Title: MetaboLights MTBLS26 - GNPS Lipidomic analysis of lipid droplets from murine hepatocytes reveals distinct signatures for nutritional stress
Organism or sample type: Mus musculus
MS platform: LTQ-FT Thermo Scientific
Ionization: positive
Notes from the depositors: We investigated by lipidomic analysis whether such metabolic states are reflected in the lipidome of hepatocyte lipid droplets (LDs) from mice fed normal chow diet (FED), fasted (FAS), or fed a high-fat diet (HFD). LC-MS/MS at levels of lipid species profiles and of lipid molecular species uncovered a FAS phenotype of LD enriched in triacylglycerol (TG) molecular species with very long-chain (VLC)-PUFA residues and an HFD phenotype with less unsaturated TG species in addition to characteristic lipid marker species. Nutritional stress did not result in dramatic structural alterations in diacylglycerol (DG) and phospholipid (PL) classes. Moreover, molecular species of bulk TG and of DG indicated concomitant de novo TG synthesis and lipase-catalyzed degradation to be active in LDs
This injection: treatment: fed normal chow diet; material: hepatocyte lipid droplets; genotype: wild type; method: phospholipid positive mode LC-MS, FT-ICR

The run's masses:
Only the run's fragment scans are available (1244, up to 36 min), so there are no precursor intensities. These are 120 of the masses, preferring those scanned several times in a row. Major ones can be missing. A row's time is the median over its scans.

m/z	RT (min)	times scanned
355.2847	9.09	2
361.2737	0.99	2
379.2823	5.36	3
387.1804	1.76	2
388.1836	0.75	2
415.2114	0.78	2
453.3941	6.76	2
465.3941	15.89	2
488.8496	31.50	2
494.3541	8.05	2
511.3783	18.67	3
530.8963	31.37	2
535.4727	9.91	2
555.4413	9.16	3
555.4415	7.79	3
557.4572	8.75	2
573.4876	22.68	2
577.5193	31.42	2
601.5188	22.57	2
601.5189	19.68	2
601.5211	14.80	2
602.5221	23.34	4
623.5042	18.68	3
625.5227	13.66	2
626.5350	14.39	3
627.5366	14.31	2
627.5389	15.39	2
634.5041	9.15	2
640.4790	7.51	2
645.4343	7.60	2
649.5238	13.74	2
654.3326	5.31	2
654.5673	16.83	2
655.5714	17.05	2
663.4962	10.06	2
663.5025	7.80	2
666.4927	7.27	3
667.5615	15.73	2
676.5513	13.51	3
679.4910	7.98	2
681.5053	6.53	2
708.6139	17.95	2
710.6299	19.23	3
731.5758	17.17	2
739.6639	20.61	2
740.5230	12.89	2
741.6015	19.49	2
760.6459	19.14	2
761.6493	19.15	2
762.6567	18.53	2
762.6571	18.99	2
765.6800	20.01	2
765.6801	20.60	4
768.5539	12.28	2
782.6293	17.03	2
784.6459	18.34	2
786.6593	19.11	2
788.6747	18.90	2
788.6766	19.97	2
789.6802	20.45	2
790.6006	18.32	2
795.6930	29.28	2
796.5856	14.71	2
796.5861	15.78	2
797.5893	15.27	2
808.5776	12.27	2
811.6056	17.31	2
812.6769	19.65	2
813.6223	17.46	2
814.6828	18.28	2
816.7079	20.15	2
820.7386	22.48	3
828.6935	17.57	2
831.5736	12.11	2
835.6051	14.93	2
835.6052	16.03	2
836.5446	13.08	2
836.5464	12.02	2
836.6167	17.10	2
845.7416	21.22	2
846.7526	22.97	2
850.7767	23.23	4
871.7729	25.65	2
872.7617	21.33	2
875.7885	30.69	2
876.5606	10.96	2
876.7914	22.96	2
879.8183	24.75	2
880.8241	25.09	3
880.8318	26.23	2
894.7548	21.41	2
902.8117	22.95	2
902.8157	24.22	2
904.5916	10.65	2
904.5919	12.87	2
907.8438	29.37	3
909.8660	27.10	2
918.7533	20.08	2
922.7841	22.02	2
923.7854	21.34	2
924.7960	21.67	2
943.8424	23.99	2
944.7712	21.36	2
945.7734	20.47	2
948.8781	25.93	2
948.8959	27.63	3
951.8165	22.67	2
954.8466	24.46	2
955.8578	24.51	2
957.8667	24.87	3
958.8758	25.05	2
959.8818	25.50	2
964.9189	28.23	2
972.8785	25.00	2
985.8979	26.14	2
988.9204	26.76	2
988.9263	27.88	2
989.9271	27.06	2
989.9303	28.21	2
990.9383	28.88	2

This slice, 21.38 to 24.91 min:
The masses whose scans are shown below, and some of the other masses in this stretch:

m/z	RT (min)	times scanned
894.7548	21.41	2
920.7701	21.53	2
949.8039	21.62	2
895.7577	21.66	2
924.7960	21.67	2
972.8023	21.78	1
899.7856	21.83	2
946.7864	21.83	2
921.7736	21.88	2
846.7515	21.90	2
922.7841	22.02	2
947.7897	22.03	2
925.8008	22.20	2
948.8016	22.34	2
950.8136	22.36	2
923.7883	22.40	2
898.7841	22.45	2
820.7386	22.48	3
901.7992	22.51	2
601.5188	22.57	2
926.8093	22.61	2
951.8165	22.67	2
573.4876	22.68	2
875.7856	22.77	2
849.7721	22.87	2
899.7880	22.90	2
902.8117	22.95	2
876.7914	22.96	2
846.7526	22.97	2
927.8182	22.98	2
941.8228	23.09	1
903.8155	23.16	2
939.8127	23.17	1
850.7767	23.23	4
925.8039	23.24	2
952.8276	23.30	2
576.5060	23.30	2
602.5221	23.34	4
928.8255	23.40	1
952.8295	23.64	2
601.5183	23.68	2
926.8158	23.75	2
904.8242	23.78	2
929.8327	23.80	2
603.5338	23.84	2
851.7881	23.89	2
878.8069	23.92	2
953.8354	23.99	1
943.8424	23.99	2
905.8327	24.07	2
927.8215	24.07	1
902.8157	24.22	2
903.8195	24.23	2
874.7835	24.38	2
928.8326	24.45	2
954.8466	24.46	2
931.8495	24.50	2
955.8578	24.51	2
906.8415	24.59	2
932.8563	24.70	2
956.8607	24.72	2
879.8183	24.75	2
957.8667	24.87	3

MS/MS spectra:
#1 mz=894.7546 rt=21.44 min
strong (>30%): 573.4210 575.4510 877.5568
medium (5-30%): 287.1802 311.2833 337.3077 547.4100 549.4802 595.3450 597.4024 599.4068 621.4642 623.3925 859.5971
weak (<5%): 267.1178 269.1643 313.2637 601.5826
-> Ion formula probably C57H100NO6+. Some main peaks are unassigned, so the spectrum may be mixed.

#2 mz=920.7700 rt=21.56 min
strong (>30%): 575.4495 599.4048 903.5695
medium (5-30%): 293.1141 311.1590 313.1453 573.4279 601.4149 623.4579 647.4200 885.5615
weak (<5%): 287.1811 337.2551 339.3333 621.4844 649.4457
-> Ion formula probably C59H102NO6+.

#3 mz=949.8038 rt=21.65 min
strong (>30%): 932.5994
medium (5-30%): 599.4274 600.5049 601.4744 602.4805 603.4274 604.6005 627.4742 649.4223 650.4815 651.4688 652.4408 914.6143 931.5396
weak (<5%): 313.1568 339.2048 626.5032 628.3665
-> Ion formula probably C61H106NO6+. What was isolated is the M+1 isotope of that ion.

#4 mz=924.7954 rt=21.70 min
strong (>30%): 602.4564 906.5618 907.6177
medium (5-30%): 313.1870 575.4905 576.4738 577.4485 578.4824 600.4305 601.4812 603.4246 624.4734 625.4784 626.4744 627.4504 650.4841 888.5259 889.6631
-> Ion formula probably C59H106NO6+. Some main peaks are unassigned, so the spectrum may be mixed.

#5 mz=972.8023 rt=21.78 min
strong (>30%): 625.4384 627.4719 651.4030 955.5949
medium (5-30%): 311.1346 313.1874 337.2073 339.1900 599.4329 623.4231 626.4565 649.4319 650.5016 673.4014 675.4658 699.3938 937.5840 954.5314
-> Ion formula probably C63H106NO6+. A better scan would help confirm this. Some main peaks are unassigned, so the spectrum may be mixed.

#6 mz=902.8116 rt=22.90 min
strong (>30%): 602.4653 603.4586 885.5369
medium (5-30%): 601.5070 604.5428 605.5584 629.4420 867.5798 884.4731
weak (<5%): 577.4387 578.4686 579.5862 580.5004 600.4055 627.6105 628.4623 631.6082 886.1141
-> Ion formula probably C57H108NO6+. Some main peaks are unassigned, so the spectrum may be mixed.

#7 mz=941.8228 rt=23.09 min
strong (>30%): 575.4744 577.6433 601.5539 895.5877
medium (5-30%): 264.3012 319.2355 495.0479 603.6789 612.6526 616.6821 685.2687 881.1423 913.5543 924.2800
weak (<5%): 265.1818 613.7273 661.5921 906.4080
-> Ion formula probably C59H109N2O6+. This ion alone may not settle the call. (p = 0.65).
Assigned peaks: 661.5921 C41H77N2O4+; 603.6789 C43H87+; 577.6433 C39H81N2+; 575.4744 C35H63N2O4+

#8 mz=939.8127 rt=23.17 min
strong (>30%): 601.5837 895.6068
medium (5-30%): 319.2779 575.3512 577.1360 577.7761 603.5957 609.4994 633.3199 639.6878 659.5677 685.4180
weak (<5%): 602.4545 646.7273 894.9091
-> Ion formula probably C59H107N2O6+. This ion alone may not settle the call.

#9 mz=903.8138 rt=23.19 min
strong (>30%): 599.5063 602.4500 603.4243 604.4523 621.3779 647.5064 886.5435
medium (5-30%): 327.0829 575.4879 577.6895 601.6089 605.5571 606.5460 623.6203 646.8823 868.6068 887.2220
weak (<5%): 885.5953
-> Ion formula probably C57H108NO6+. What was isolated is the M+1 isotope of that ion.

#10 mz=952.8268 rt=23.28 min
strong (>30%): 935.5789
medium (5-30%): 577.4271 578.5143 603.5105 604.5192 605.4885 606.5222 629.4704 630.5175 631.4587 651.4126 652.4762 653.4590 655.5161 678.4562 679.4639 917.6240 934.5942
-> Ion formula probably C61H108NO6+. What was isolated is the M+2 isotope of that ion.

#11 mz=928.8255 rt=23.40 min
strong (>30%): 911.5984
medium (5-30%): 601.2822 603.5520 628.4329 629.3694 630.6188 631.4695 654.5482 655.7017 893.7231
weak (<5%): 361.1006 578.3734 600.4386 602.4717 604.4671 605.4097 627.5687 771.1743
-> Ion formula probably C59H110NO6+. A better scan would help confirm this. Some main peaks are unassigned, so the spectrum may be mixed.

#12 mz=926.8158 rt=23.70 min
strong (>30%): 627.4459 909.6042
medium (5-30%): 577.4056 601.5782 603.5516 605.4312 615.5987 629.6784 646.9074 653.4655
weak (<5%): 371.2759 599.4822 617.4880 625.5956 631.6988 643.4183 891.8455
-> Ion formula probably C59H108NO6+. Some main peaks are unassigned, so the spectrum may be mixed.

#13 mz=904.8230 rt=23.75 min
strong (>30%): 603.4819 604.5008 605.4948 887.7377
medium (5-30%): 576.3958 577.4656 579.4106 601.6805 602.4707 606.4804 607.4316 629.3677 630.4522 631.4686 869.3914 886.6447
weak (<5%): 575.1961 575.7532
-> Ion formula probably C57H110NO6+. A better scan would help confirm this. Some main peaks are unassigned, so the spectrum may be mixed.

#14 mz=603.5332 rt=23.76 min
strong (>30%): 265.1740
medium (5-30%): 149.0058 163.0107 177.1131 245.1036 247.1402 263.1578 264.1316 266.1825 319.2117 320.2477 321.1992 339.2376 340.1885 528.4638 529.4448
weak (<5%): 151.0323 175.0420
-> Ion formula probably C39H71O4+. A better scan would help confirm this. Some main peaks are unassigned, so the spectrum may be mixed.

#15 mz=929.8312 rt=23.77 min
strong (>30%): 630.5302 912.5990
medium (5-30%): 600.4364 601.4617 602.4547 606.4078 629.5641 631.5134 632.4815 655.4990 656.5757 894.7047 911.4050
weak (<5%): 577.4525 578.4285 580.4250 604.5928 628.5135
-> Ion formula probably C59H110NO6+. What was isolated is the M+1 isotope of that ion.

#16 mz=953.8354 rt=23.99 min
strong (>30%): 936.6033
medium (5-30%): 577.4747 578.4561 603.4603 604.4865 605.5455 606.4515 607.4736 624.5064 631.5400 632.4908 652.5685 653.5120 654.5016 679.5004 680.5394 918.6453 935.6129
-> Ion formula probably C61H110NO6+. What was isolated is the M+1 isotope of that ion.

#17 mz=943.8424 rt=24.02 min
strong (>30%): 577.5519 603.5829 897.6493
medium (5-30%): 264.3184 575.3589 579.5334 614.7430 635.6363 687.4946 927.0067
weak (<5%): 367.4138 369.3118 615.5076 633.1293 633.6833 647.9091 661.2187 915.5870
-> Ion formula probably C59H111N2O6+. This ion alone may not settle the call. (p = 0.52).
Assigned peaks: 635.6363 C42H83O3+; 603.5829 C39H75N2O2+; 579.5334 C37H71O4+; 577.5519 C38H73O3+

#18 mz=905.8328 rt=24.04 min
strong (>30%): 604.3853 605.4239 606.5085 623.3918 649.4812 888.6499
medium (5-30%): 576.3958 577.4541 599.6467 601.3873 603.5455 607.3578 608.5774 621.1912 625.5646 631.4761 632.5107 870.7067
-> Ion formula probably C57H110NO6+. What was isolated is the M+1 isotope of that ion.

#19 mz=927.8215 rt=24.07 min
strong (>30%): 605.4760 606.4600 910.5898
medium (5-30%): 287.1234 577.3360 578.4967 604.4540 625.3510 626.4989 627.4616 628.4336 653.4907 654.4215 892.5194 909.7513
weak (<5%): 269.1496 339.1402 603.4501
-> Ion formula probably C59H108NO6+. What was isolated is the M+1 isotope of that ion.

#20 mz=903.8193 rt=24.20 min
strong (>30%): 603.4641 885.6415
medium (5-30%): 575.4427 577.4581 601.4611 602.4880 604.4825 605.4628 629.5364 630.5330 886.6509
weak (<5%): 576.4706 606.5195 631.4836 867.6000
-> Ion formula probably C57H108NO6+. What was isolated is the M+1 isotope of that ion.

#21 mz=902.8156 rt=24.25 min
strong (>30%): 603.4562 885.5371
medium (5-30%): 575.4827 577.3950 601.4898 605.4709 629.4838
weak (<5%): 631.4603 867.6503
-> Ion formula probably C57H108NO6+. Some main peaks are unassigned, so the spectrum may be mixed.

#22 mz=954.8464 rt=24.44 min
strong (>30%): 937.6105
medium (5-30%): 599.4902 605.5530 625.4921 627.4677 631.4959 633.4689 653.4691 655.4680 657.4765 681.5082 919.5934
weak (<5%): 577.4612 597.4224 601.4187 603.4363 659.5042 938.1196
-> Ion formula probably C61H112NO6+. Some main peaks are unassigned, so the spectrum may be mixed.

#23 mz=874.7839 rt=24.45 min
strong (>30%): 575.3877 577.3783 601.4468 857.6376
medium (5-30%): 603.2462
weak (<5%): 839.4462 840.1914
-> Ion formula probably C55H104NO6+. A better scan would help confirm this. Some main peaks are unassigned, so the spectrum may be mixed.

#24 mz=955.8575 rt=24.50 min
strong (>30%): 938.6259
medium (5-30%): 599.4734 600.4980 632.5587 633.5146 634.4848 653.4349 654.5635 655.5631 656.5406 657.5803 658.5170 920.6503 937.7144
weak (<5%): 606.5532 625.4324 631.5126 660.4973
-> Ion formula probably C61H112NO6+. What was isolated is the M+1 isotope of that ion.

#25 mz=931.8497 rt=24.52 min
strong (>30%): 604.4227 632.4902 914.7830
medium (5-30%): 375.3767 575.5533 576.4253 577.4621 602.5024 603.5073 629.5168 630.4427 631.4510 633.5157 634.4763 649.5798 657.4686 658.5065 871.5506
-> Ion formula probably C59H112NO6+. What was isolated is the M+1 isotope of that ion.

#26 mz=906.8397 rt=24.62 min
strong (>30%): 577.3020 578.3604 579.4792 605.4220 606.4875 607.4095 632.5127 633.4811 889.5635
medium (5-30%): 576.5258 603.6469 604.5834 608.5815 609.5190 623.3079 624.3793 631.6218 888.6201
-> Ion formula probably C57H112NO6+. A better scan would help confirm this. Some main peaks are unassigned, so the spectrum may be mixed.

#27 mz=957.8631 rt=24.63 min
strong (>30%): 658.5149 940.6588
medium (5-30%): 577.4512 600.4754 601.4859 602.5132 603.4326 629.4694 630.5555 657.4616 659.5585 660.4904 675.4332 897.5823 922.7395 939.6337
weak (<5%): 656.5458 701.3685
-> Ion formula probably C61H114NO6+. What was isolated is the M+1 isotope of that ion.

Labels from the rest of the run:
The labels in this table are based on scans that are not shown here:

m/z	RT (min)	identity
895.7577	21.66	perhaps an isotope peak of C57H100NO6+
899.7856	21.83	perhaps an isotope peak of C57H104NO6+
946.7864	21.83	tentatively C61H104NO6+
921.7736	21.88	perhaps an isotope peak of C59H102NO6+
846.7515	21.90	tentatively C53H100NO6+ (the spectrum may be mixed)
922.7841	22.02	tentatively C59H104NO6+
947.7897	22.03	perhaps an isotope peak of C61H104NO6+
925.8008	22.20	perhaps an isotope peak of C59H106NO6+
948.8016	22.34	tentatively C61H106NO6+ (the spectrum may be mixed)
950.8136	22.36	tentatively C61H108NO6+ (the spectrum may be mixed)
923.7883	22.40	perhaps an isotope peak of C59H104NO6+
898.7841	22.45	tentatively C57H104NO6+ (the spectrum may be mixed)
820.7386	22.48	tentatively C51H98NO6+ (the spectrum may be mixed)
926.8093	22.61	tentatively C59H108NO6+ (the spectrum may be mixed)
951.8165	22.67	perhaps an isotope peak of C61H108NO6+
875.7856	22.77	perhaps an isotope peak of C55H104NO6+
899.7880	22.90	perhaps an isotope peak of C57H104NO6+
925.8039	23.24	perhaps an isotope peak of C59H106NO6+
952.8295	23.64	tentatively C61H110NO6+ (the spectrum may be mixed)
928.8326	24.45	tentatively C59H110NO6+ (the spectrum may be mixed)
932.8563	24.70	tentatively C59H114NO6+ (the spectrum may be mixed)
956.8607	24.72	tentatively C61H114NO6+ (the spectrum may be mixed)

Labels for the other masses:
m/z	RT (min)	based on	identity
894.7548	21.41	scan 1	tentatively C57H100NO6+ (the spectrum may be mixed)
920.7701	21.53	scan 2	tentatively C59H102NO6+
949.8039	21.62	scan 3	perhaps an isotope peak of C61H106NO6+
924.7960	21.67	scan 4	tentatively C59H106NO6+ (the spectrum may be mixed)
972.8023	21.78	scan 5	tentatively C63H106NO6+ (the spectrum may be mixed)
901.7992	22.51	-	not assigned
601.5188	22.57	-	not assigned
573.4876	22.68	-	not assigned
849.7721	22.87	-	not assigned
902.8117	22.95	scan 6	tentatively C57H108NO6+ (the spectrum may be mixed)
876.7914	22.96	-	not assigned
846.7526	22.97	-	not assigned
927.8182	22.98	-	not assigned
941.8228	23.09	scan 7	tentatively C59H109N2O6+
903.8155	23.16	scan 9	perhaps an isotope peak of C57H108NO6+
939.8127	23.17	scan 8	tentatively C59H107N2O6+
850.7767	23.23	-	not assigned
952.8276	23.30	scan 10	perhaps an isotope peak of C61H108NO6+
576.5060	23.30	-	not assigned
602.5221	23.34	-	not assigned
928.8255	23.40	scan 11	tentatively C59H110NO6+ (the spectrum may be mixed)
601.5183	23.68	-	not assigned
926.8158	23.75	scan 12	tentatively C59H108NO6+ (the spectrum may be mixed)
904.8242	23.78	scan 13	tentatively C57H110NO6+ (the spectrum may be mixed)
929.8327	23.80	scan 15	perhaps an isotope peak of C59H110NO6+
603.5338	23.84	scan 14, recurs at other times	tentatively C39H71O4+ (the spectrum may be mixed) (perhaps background, or a peak's tail)
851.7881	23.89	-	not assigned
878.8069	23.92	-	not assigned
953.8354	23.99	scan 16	perhaps an isotope peak of C61H110NO6+
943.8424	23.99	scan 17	tentatively C59H111N2O6+
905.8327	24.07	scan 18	perhaps an isotope peak of C57H110NO6+
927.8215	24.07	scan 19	perhaps an isotope peak of C59H108NO6+
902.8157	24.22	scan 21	tentatively C57H108NO6+ (the spectrum may be mixed)
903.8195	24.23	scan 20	perhaps an isotope peak of C57H108NO6+
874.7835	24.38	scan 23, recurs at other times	tentatively C55H104NO6+ (the spectrum may be mixed) (perhaps background, or a peak's tail)
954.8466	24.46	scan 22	tentatively C61H112NO6+ (the spectrum may be mixed)
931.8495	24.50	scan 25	perhaps an isotope peak of C59H112NO6+
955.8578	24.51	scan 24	perhaps an isotope peak of C61H112NO6+
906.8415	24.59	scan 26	tentatively C57H112NO6+ (the spectrum may be mixed)
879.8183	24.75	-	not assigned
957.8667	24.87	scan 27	perhaps an isotope peak of C61H114NO6+